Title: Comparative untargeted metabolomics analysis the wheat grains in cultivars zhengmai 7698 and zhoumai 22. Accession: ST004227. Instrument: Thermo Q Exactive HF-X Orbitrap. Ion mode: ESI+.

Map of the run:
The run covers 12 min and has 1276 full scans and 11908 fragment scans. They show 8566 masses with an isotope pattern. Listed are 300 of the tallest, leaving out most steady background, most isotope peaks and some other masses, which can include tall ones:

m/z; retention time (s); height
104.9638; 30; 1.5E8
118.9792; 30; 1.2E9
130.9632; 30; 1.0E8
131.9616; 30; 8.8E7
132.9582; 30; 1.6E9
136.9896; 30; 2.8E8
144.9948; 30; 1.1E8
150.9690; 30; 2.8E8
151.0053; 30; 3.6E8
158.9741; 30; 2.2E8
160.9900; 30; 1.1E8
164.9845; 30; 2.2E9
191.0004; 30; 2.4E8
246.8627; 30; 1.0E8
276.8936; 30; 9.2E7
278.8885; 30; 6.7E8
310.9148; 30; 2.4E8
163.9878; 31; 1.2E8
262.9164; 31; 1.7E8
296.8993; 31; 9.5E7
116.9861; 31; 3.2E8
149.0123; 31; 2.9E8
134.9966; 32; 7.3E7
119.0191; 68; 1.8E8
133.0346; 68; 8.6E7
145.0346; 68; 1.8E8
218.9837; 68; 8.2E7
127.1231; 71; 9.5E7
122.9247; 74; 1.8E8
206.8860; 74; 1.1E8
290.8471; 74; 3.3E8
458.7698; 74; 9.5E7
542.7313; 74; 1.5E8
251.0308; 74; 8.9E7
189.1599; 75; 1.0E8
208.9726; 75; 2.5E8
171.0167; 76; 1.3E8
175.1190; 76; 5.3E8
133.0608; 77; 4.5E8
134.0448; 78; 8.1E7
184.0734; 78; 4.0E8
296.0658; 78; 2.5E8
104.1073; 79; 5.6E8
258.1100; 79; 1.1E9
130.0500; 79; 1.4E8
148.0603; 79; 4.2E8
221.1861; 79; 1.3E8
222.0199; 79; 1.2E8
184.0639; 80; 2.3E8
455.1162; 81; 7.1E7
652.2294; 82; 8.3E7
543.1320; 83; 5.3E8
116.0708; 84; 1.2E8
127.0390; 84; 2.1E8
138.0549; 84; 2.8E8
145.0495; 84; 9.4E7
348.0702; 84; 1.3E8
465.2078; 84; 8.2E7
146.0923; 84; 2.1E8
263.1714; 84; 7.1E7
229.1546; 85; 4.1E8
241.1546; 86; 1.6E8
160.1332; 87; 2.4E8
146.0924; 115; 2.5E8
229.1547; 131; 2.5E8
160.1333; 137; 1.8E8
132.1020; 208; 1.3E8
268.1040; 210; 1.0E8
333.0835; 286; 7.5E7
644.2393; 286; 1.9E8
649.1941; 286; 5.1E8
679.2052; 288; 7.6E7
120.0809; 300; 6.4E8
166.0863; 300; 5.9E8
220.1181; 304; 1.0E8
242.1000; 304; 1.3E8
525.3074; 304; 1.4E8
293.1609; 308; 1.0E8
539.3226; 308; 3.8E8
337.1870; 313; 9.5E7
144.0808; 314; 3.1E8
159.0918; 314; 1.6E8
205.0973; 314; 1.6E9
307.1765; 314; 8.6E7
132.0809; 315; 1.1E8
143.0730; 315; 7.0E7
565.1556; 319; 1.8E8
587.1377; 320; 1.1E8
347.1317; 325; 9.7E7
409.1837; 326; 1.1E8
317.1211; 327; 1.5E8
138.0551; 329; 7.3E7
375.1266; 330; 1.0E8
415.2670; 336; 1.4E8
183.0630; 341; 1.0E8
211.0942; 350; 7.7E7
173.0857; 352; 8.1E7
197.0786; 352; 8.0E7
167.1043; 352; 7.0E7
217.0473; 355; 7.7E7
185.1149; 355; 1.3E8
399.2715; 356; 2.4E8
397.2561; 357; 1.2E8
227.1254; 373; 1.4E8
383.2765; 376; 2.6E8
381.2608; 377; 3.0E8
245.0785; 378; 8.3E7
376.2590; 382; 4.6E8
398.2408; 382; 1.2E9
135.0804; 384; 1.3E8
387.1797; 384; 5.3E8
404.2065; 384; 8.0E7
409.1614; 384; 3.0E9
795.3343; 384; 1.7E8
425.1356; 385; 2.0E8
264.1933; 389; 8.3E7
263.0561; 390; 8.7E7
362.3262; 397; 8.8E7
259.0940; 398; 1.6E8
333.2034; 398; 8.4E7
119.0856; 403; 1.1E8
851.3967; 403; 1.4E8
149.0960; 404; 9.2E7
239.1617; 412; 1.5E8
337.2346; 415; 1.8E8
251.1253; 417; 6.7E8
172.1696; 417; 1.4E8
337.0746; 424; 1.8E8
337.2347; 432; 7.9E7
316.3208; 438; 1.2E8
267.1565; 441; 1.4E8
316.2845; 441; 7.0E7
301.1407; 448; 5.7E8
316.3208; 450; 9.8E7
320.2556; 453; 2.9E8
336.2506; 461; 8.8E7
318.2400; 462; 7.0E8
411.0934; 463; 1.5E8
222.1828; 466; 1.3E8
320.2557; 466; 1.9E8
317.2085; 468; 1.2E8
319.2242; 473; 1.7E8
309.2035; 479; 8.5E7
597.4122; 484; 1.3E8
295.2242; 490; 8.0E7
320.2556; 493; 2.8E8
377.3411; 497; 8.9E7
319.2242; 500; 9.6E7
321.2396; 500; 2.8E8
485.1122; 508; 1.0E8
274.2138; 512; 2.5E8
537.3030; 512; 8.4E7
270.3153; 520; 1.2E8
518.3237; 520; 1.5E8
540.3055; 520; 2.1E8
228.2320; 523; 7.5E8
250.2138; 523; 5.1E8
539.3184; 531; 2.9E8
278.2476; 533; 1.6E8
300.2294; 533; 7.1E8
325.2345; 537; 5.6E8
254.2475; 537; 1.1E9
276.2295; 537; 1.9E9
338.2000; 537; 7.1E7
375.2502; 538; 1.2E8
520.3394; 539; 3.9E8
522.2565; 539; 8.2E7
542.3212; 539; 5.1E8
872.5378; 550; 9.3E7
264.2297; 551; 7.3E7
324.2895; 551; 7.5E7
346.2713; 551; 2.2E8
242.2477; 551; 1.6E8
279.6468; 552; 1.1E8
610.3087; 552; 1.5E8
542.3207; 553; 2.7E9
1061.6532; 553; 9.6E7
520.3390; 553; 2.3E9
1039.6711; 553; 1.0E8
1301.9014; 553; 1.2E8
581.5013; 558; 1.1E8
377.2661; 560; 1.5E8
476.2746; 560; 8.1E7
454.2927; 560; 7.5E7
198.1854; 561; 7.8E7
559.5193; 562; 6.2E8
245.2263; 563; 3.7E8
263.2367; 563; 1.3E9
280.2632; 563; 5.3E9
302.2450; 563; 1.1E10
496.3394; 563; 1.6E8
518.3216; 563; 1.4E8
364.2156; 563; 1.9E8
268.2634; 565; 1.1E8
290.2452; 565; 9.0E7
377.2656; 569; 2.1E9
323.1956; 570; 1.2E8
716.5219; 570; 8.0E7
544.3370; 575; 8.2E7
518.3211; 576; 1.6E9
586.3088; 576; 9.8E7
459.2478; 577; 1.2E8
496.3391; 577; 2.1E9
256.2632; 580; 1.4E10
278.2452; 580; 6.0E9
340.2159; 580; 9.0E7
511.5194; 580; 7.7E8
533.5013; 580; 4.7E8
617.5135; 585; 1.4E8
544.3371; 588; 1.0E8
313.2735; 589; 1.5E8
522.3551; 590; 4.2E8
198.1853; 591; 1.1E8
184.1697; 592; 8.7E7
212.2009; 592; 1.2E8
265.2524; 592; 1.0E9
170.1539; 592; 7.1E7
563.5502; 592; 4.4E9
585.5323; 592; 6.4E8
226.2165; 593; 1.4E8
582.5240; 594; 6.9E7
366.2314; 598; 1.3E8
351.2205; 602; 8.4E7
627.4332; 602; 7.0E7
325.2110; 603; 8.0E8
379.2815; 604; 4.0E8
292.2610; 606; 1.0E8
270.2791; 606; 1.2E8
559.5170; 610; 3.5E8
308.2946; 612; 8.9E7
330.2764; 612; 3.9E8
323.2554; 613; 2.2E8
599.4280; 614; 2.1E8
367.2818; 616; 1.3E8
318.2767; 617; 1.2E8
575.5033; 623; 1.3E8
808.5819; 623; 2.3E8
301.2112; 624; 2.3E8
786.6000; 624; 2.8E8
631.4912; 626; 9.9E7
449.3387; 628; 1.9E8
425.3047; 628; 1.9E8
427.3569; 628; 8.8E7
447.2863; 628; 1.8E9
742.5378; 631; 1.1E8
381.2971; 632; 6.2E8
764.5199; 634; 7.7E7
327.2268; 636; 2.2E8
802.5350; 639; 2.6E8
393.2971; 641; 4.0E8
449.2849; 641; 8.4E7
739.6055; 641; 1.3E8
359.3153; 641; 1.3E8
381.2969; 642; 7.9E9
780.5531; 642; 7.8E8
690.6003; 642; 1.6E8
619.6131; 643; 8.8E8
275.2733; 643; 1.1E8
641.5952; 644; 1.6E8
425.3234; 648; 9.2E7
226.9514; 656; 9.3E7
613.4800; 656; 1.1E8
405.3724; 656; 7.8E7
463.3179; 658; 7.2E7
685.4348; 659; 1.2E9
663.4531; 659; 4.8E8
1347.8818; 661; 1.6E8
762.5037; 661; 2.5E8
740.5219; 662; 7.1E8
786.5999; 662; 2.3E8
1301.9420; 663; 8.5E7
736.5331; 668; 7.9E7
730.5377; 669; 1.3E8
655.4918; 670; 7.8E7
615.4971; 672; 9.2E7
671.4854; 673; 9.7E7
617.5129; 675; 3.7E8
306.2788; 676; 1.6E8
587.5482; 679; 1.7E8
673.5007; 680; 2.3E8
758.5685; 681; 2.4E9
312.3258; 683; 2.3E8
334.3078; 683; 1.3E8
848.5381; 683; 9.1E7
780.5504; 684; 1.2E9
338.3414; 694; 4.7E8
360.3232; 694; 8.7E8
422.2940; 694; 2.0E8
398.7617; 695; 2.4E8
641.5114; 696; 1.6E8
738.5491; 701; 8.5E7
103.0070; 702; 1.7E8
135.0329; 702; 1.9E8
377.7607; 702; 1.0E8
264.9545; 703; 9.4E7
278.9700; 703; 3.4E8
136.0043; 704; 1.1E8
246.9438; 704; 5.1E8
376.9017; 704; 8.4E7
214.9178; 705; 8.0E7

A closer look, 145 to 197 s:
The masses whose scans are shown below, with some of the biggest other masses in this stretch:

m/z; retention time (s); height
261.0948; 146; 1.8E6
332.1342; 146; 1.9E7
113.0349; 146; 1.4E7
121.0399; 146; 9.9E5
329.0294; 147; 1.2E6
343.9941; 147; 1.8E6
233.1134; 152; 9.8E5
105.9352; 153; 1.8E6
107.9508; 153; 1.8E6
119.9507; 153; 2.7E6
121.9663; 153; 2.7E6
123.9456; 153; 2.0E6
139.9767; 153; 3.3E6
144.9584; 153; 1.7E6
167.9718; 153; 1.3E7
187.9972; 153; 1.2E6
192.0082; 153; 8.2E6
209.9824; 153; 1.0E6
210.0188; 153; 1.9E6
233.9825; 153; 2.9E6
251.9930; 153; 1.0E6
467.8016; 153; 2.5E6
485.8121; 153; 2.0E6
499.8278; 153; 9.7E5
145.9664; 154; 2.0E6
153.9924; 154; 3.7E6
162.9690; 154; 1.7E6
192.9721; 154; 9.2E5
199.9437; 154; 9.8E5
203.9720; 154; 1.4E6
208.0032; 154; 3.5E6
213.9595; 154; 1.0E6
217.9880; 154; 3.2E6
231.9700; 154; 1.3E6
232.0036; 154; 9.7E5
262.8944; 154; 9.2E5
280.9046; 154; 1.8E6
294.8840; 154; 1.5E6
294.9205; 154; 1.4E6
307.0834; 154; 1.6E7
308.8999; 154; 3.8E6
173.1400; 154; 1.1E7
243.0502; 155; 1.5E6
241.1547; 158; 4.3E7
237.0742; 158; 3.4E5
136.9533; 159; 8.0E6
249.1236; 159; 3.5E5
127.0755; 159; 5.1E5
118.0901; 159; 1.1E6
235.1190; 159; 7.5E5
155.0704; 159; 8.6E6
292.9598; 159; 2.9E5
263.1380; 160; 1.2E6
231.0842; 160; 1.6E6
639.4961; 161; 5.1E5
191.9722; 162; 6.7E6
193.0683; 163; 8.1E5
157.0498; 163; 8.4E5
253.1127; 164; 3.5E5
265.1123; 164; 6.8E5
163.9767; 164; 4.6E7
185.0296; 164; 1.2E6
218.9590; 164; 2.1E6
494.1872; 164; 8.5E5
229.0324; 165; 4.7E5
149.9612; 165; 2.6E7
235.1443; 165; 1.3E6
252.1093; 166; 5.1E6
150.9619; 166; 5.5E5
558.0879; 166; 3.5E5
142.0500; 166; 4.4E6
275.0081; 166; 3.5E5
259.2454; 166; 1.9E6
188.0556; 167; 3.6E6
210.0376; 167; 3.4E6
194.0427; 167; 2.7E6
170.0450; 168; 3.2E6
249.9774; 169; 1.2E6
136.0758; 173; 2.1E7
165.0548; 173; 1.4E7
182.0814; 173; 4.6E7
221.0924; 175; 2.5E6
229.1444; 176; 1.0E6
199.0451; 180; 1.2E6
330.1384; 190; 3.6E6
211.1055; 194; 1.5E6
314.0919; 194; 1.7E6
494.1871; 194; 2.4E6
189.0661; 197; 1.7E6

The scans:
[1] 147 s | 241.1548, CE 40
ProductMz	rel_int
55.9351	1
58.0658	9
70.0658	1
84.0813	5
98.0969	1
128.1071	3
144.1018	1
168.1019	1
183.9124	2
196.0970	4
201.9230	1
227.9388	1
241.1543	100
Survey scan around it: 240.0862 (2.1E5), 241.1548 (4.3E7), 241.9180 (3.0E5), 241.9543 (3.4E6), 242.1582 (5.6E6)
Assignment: The ion is C12H21N2O3+. Confidence 1.00. Class: Carboxylic acids and derivatives.
Annotated peaks: 58.0658 = C3H8N+; 70.0658 = C4H8N+; 84.0813 = C5H10N+; 98.0969 = C6H12N+; 128.1071 = C7H14NO+; 144.1018 = C7H14NO2+ (loss of C5H7NO); 168.1019 = C9H14NO2+ (loss of C3H7NO); 196.0970 = C10H14NO3+ (loss of C2H7N); 241.1543 = C12H21N2O3+ (precursor)

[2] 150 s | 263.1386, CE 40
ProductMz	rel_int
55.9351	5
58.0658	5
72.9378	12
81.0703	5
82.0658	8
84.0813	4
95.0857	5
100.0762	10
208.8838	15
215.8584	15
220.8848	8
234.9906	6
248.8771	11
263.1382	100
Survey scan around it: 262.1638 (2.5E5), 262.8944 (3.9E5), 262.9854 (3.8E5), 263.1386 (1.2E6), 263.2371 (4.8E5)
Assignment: By mass alone: 100.0762 C5H10NO+, 95.0857 C7H11+, 84.0813 C5H10N+, 82.0658 C5H8N+, 81.0703 C6H9+, 58.0658 C3H8N+. No confident formula. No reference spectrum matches. The spectrum may be mixed.

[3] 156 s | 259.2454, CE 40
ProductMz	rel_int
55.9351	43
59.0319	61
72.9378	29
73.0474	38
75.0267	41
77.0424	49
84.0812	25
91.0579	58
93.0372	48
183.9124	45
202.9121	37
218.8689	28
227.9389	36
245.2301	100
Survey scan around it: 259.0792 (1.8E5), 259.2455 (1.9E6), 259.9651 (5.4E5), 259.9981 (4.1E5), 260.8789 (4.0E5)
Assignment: No confident formula. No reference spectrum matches.

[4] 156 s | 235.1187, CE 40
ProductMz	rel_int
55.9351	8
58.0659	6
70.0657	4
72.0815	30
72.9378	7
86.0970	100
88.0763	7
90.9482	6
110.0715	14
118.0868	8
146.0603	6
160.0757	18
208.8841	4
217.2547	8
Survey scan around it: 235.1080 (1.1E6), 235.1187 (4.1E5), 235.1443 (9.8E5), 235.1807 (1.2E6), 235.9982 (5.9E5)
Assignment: Ranked ion formulas (unconfirmed): C11H15N4O2+, score 0.77. Assuming C11H15N4O2+: peaks explained: 160.0757 C10H10NO+, 146.0603 C9H8NO+, 118.0868 C5H12NO2+, 110.0715 C5H8N3+, 88.0763 C4H10NO+, 86.0970 C5H12N+, 72.0815 C4H10N+, 70.0657 C4H8N+, 58.0659 C3H8N+. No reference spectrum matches. The spectrum may be mixed.

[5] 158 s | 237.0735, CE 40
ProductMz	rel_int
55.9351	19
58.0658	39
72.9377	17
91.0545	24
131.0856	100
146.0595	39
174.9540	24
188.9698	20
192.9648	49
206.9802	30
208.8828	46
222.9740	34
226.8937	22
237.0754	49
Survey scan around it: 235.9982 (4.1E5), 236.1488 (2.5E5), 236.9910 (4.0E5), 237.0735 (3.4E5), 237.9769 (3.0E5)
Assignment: By mass alone: 91.0545 C7H7+, 58.0658 C3H8N+. No confident formula. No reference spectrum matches. The spectrum may be mixed.

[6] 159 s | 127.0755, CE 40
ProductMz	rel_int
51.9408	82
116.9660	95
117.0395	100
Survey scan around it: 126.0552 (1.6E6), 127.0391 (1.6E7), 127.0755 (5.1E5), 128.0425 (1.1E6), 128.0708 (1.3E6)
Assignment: Tentative composition C7H11O2+. The spectrum may be mixed.

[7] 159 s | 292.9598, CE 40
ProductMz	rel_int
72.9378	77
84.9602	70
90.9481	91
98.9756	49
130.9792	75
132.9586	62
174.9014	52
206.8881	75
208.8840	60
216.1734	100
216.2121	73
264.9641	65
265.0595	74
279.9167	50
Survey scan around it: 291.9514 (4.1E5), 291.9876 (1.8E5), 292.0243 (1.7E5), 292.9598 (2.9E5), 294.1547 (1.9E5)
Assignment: Reads as inorganic or metal-containing ion. Confidence 0.65.

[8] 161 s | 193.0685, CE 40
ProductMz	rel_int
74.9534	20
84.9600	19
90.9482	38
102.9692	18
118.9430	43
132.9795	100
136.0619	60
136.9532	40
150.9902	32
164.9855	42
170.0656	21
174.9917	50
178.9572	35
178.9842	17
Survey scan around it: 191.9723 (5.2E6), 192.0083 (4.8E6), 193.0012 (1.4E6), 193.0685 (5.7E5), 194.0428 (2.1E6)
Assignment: No confident formula. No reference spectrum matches. The spectrum may be mixed.

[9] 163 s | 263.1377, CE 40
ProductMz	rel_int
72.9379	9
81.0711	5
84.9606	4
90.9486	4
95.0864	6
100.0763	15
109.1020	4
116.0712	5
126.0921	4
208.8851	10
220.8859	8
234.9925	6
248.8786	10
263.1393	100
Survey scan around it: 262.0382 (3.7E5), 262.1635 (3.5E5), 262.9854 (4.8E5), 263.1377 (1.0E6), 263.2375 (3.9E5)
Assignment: By mass alone: 126.0921 C7H12NO+, 116.0712 C5H10NO2+, 109.1020 C8H13+, 100.0763 C5H10NO+, 95.0864 C7H11+. No confident formula. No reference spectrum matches. The spectrum may be mixed.

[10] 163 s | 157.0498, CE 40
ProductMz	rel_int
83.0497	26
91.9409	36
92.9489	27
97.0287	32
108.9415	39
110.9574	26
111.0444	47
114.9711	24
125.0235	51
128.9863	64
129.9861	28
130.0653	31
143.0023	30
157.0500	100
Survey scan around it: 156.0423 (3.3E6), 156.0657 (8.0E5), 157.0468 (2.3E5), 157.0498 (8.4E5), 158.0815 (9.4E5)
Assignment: Losses from the precursor: CH4O to 125.0235, CH2O2 to 111.0444, C2H4O2 to 97.0287, C2H2O3 to 83.0497. By mass alone: 111.0444 C6H7O2+, 97.0287 C5H5O2+, 83.0497 C5H7O+. No confident formula. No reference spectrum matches. The spectrum may be mixed.

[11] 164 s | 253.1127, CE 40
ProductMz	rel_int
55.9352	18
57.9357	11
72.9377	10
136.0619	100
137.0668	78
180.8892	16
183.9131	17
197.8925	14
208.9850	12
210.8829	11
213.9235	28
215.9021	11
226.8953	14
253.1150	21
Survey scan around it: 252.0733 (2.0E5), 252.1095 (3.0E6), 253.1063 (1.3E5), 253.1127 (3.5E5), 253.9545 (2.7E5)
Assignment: Tentative composition C10H14N5O3+. What was isolated is the M+1 isotope of that ion. Confidence 0.85. The spectrum may be mixed.

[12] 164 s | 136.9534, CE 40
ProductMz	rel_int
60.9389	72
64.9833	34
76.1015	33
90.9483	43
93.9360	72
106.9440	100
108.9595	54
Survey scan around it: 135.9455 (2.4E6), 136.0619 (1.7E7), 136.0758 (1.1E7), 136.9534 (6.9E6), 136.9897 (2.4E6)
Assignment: Reads as inorganic or metal-containing ion. Confidence 0.80. The spectrum may be mixed.

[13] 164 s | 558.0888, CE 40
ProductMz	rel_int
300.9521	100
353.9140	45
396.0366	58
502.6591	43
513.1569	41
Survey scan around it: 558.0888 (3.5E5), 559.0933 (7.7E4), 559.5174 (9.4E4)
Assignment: Reads as inorganic or metal-containing ion. Confidence 0.65.

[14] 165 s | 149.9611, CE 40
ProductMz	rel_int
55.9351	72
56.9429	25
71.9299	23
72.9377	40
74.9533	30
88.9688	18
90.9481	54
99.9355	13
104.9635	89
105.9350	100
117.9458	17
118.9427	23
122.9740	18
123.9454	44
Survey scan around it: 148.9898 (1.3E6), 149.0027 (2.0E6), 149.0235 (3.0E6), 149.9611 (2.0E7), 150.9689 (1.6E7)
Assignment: Reads as inorganic or metal-containing ion. Confidence 0.80.

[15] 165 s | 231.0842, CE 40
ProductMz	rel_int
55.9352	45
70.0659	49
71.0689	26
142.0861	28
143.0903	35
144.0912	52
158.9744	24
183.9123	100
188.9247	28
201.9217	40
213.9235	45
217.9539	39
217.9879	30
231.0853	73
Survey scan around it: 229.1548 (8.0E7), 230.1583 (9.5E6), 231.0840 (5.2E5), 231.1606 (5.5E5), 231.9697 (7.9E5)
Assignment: By mass alone: 70.0659 C4H8N+. No confident formula. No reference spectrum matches. The spectrum may be mixed.

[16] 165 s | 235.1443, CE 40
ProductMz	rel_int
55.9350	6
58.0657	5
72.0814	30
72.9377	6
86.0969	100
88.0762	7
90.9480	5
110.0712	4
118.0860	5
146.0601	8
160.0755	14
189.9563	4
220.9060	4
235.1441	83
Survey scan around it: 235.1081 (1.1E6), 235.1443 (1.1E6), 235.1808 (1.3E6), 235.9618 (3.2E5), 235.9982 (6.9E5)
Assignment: Tentatively CC(O)CNCCc1c[nH]c2ccc(O)cc12 or a related isomer (C13H18N2O2, [M+H]+). This spectrum alone may not be enough to confirm it. Confidence 0.55. The spectrum may be mixed.
Annotated peaks: 58.0657 = C3H8N+; 72.0814 = C4H10N+; 86.0969 = C5H12N+; 88.0762 = C4H10NO+; 118.0860 = C5H12NO2+; 146.0601 = C9H8NO+ (loss of C4H11NO); 160.0755 = C10H10NO+ (loss of C3H9NO); 235.1441 = C13H19N2O2+ (precursor)
Chance of each structure for C13H18N2O2 [M+H]+: CC(O)CNCCc1c[nH]c2ccc(O)cc12, p=38%; CC(CO)NCCc1c[nH]c2ccc(O)cc12, p=3%; none of these, p=59%

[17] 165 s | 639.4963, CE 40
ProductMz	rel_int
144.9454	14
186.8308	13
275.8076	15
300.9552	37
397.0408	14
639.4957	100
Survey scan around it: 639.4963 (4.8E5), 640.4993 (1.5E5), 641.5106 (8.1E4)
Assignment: Tentative composition C39H68NaO5+. Another ion of the same compound would help confirm this.

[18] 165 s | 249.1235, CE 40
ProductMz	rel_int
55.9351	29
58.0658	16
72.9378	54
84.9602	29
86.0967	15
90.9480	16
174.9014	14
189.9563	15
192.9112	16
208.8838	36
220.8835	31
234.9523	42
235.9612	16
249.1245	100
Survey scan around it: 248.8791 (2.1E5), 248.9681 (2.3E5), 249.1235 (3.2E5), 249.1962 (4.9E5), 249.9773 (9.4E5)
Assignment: Reads as inorganic or metal-containing ion. Confidence 0.80. The spectrum may be mixed.

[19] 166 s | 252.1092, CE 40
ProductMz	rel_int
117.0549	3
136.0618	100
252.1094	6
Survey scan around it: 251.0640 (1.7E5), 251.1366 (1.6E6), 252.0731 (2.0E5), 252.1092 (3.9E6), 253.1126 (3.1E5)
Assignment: [M+H]+ of C10H13N5O3; best candidate, uncertain: Deoxyadenosine, Nc1ncnc2c1ncn2C1CC(O)C(CO)O1. Confidence 0.56.
Annotated peaks: 136.0618 = C5H6N5+; 252.1094 = C10H14N5O3+ (precursor)
Chance of each structure for C10H13N5O3 [M+H]+: Deoxyadenosine, Nc1ncnc2c1ncn2C1CC(O)C(CO)O1, p=56%; 5'-deoxyadenosine, CC1OC(n2cnc3c(N)ncnc32)C(O)C1O, p=5%; none of these, p=39%

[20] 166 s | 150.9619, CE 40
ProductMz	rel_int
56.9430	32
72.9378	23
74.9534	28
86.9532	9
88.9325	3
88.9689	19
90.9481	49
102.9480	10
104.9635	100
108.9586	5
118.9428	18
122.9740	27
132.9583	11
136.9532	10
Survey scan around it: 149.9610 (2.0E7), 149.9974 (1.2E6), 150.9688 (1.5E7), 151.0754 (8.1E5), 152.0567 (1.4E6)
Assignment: Reads as inorganic or metal-containing ion. Confidence 0.80. The spectrum may be mixed.

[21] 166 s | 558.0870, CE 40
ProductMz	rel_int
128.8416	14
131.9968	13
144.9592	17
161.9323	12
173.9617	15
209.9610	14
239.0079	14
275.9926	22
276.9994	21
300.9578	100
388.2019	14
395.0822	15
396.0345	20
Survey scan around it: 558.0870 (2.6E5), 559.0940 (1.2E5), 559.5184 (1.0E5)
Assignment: Reads as inorganic or metal-containing ion. This scan alone may not settle the call. Confidence 0.78.

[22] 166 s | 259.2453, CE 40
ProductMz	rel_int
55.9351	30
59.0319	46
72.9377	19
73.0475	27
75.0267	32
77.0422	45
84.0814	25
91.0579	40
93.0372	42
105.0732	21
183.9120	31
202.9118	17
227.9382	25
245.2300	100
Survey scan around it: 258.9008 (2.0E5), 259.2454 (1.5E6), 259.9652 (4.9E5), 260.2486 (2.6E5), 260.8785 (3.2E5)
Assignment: No confident formula. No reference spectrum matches.

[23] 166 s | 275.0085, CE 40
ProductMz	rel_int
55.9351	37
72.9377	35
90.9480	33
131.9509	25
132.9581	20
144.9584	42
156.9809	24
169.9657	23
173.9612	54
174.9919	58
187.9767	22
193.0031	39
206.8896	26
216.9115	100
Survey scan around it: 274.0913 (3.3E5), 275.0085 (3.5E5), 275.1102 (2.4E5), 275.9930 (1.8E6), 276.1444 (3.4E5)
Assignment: Reads as inorganic or metal-containing ion. Confidence 0.80. The spectrum may be mixed.

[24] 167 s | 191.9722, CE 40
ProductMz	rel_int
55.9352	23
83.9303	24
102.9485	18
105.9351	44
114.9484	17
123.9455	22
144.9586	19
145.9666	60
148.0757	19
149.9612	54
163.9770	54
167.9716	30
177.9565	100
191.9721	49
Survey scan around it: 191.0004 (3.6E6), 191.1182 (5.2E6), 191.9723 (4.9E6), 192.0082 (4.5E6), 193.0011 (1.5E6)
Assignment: Reads as inorganic or metal-containing ion. Confidence 0.80. The spectrum may be mixed.

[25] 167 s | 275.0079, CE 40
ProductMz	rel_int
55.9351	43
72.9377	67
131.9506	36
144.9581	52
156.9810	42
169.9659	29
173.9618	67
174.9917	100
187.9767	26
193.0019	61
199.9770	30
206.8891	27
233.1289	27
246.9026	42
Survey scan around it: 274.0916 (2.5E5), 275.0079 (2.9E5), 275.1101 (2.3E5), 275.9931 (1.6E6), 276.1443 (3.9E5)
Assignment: Reads as inorganic or metal-containing ion. Confidence 0.80. The spectrum may be mixed.

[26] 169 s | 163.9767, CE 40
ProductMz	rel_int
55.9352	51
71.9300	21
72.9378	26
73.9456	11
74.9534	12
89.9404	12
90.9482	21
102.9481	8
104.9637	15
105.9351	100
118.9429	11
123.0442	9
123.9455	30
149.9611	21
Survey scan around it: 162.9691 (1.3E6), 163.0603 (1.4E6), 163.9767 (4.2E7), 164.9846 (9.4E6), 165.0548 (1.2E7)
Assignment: Reads as inorganic or metal-containing ion. Confidence 0.80.

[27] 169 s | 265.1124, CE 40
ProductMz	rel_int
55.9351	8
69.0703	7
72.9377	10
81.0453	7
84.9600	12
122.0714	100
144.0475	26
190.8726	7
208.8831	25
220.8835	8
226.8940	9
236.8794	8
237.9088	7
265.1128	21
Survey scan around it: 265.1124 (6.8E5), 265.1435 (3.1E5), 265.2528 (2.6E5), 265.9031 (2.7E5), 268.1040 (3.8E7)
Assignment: Tentative composition C12H17N4OS+. Confidence 0.89. The spectrum may be mixed.
Annotated peaks: 69.0703 = C5H9+; 81.0453 = C4H5N2+; 122.0714 = C6H8N3+; 144.0475 = C6H10NOS+; 265.1128 = C12H17N4OS+ (precursor)

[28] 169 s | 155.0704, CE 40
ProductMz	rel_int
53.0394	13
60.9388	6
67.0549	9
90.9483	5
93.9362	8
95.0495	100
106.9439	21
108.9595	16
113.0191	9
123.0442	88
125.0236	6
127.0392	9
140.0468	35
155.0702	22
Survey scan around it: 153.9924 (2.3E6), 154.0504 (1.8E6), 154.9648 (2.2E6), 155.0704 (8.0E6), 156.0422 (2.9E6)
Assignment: The ion is C8H11O3+. May be an in-source fragment. Confidence 1.00.
Annotated peaks: 53.0394 = C4H5+; 67.0549 = C5H7+ (loss of C3H4O3); 95.0495 = C6H7O+ (loss of C2H4O2); 123.0442 = C7H7O2+ (loss of CH4O); 125.0236 = C6H5O3+ (loss of C2H6); 127.0392 = C6H7O3+ (loss of C2H4); 140.0468 = C7H8O3+•; 155.0702 = C8H11O3+ (precursor)

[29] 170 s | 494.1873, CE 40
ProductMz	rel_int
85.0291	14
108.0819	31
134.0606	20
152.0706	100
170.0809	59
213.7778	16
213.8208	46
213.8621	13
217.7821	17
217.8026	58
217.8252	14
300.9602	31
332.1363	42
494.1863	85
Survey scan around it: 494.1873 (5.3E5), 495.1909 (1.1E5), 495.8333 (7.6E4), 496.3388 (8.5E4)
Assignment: Tentative composition C20H32NO13+. Confidence 0.51.
Annotated peaks: 85.0291 = C4H5O2+; 108.0819 = C7H10N+; 134.0606 = C8H8NO+; 152.0706 = C8H10NO2+; 170.0809 = C8H12NO3+; 332.1363 = C14H22NO8+; 494.1863 = C20H32NO13+ (precursor)
Chance of each structure for C20H31NO13 [M+H]+: Cc1ncc(COC2OC(CO)C(OC3OC(CO)C(O)C(O)C3O)C(O)C2O)c(CO)c1O, p=34%; Cc1ncc(COC2(COC3(CO)OC(CO)C(O)C3O)OC(CO)C(O)C2O)c(CO)c1O, p=5%; Cc1ncc(CO)c(COC2OC(COC3OC(CO)C(O)C(O)C3O)C(O)C(O)C2O)c1O, p=4%; none of these, p=57%

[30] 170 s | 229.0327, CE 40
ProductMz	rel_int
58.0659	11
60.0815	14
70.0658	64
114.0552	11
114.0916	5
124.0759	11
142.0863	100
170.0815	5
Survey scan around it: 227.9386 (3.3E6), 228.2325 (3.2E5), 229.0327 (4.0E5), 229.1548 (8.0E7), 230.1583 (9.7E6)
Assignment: No confident formula. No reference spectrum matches. The spectrum may be mixed.

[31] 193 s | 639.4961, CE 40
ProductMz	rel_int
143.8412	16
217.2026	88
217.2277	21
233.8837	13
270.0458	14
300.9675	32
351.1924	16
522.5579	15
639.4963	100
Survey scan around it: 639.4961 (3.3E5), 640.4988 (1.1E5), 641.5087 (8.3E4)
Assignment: Tentative composition C39H68NaO5+. Another ion of the same compound would help confirm this. Some main peaks are unassigned, so the spectrum may be mixed.

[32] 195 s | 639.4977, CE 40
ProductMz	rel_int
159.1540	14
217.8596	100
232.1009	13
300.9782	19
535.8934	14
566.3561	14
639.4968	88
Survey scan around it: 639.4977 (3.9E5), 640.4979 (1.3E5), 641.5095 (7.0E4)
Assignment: Tentative composition C39H68NaO5+. Another ion of the same compound would help confirm this. Some main peaks are unassigned, so the spectrum may be mixed.

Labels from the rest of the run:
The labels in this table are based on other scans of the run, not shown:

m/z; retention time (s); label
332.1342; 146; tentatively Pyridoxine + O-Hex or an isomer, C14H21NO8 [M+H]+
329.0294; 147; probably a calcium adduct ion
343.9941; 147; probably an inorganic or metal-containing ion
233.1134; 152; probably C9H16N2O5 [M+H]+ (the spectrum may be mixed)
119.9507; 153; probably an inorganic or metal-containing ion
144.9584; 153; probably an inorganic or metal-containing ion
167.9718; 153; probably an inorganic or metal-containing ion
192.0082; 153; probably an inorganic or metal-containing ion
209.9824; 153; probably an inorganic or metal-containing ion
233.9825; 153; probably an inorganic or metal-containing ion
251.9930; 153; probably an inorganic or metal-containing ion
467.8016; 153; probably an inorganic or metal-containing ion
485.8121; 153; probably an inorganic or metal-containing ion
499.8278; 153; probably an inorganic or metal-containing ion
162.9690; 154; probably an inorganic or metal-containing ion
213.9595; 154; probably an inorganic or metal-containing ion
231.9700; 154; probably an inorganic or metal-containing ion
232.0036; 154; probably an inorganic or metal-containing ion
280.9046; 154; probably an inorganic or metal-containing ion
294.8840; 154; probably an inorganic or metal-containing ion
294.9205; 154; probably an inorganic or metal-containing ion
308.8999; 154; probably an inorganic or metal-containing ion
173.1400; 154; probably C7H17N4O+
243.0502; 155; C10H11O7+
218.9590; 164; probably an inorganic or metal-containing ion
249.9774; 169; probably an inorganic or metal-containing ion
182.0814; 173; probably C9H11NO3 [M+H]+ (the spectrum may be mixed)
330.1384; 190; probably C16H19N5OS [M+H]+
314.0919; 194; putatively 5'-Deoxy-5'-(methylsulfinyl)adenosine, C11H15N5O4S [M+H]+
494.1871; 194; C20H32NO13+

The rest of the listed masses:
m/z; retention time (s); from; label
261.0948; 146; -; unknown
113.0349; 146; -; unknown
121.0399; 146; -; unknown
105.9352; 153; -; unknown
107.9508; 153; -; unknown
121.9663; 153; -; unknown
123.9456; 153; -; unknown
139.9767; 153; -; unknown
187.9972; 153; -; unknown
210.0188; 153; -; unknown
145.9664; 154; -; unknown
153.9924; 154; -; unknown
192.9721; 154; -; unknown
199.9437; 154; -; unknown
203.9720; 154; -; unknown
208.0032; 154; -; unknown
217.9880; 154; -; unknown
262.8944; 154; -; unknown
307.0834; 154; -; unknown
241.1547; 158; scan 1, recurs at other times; C12H21N2O3+ (perhaps background, or a peak's tail)
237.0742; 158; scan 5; unknown
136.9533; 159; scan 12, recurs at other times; probably an inorganic or metal-containing ion (perhaps background, or a peak's tail)
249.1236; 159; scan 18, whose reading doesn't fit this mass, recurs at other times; unknown (perhaps background, or a peak's tail)
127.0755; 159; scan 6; tentatively C7H11O2+ (the spectrum may be mixed)
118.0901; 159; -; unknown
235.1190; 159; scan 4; unknown
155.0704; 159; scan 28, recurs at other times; C8H11O3+ (perhaps background, or a peak's tail)
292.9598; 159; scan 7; probably an inorganic or metal-containing ion
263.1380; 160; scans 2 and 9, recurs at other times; unknown (perhaps background, or a peak's tail)
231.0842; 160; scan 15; unknown
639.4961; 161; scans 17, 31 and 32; tentatively C39H68NaO5+
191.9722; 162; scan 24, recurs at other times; probably an inorganic or metal-containing ion (perhaps background, or a peak's tail)
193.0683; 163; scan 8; unknown
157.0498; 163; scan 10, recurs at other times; unknown (perhaps background, or a peak's tail)
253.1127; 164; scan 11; perhaps an isotope peak of C10H14N5O3+
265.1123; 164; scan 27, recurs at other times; tentatively C12H17N4OS+ (the spectrum may be mixed) (perhaps background, or a peak's tail)
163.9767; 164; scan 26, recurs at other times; probably an inorganic or metal-containing ion (perhaps background, or a peak's tail)
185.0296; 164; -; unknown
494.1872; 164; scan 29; tentatively C20H32NO13+
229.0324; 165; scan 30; unknown
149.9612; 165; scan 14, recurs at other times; probably an inorganic or metal-containing ion (perhaps background, or a peak's tail)
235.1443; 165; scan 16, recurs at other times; tentatively CC(O)CNCCc1c[nH]c2ccc(O)cc12 or an isomer, C13H18N2O2 [M+H]+ (the spectrum may be mixed) (perhaps background, or a peak's tail)
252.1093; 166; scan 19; tentatively Deoxyadenosine, C10H13N5O3 [M+H]+
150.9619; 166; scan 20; probably an inorganic or metal-containing ion
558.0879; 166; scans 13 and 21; probably an inorganic or metal-containing ion
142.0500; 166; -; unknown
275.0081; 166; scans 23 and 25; probably an inorganic or metal-containing ion
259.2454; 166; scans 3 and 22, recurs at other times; unknown (perhaps background, or a peak's tail)
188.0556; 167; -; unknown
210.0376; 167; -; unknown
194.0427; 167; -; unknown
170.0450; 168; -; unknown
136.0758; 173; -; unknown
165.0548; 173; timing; probably [M+H-NH3]+ of the molecule that gives 182.0814 (C9H11NO3)
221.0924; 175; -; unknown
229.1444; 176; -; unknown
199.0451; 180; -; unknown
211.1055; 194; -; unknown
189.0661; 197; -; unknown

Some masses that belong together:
- At 173 s, 2 masses probably come from one molecule, C9H11NO3: 182.0814 [M+H]+ and 165.0548 [M+H-NH3]+.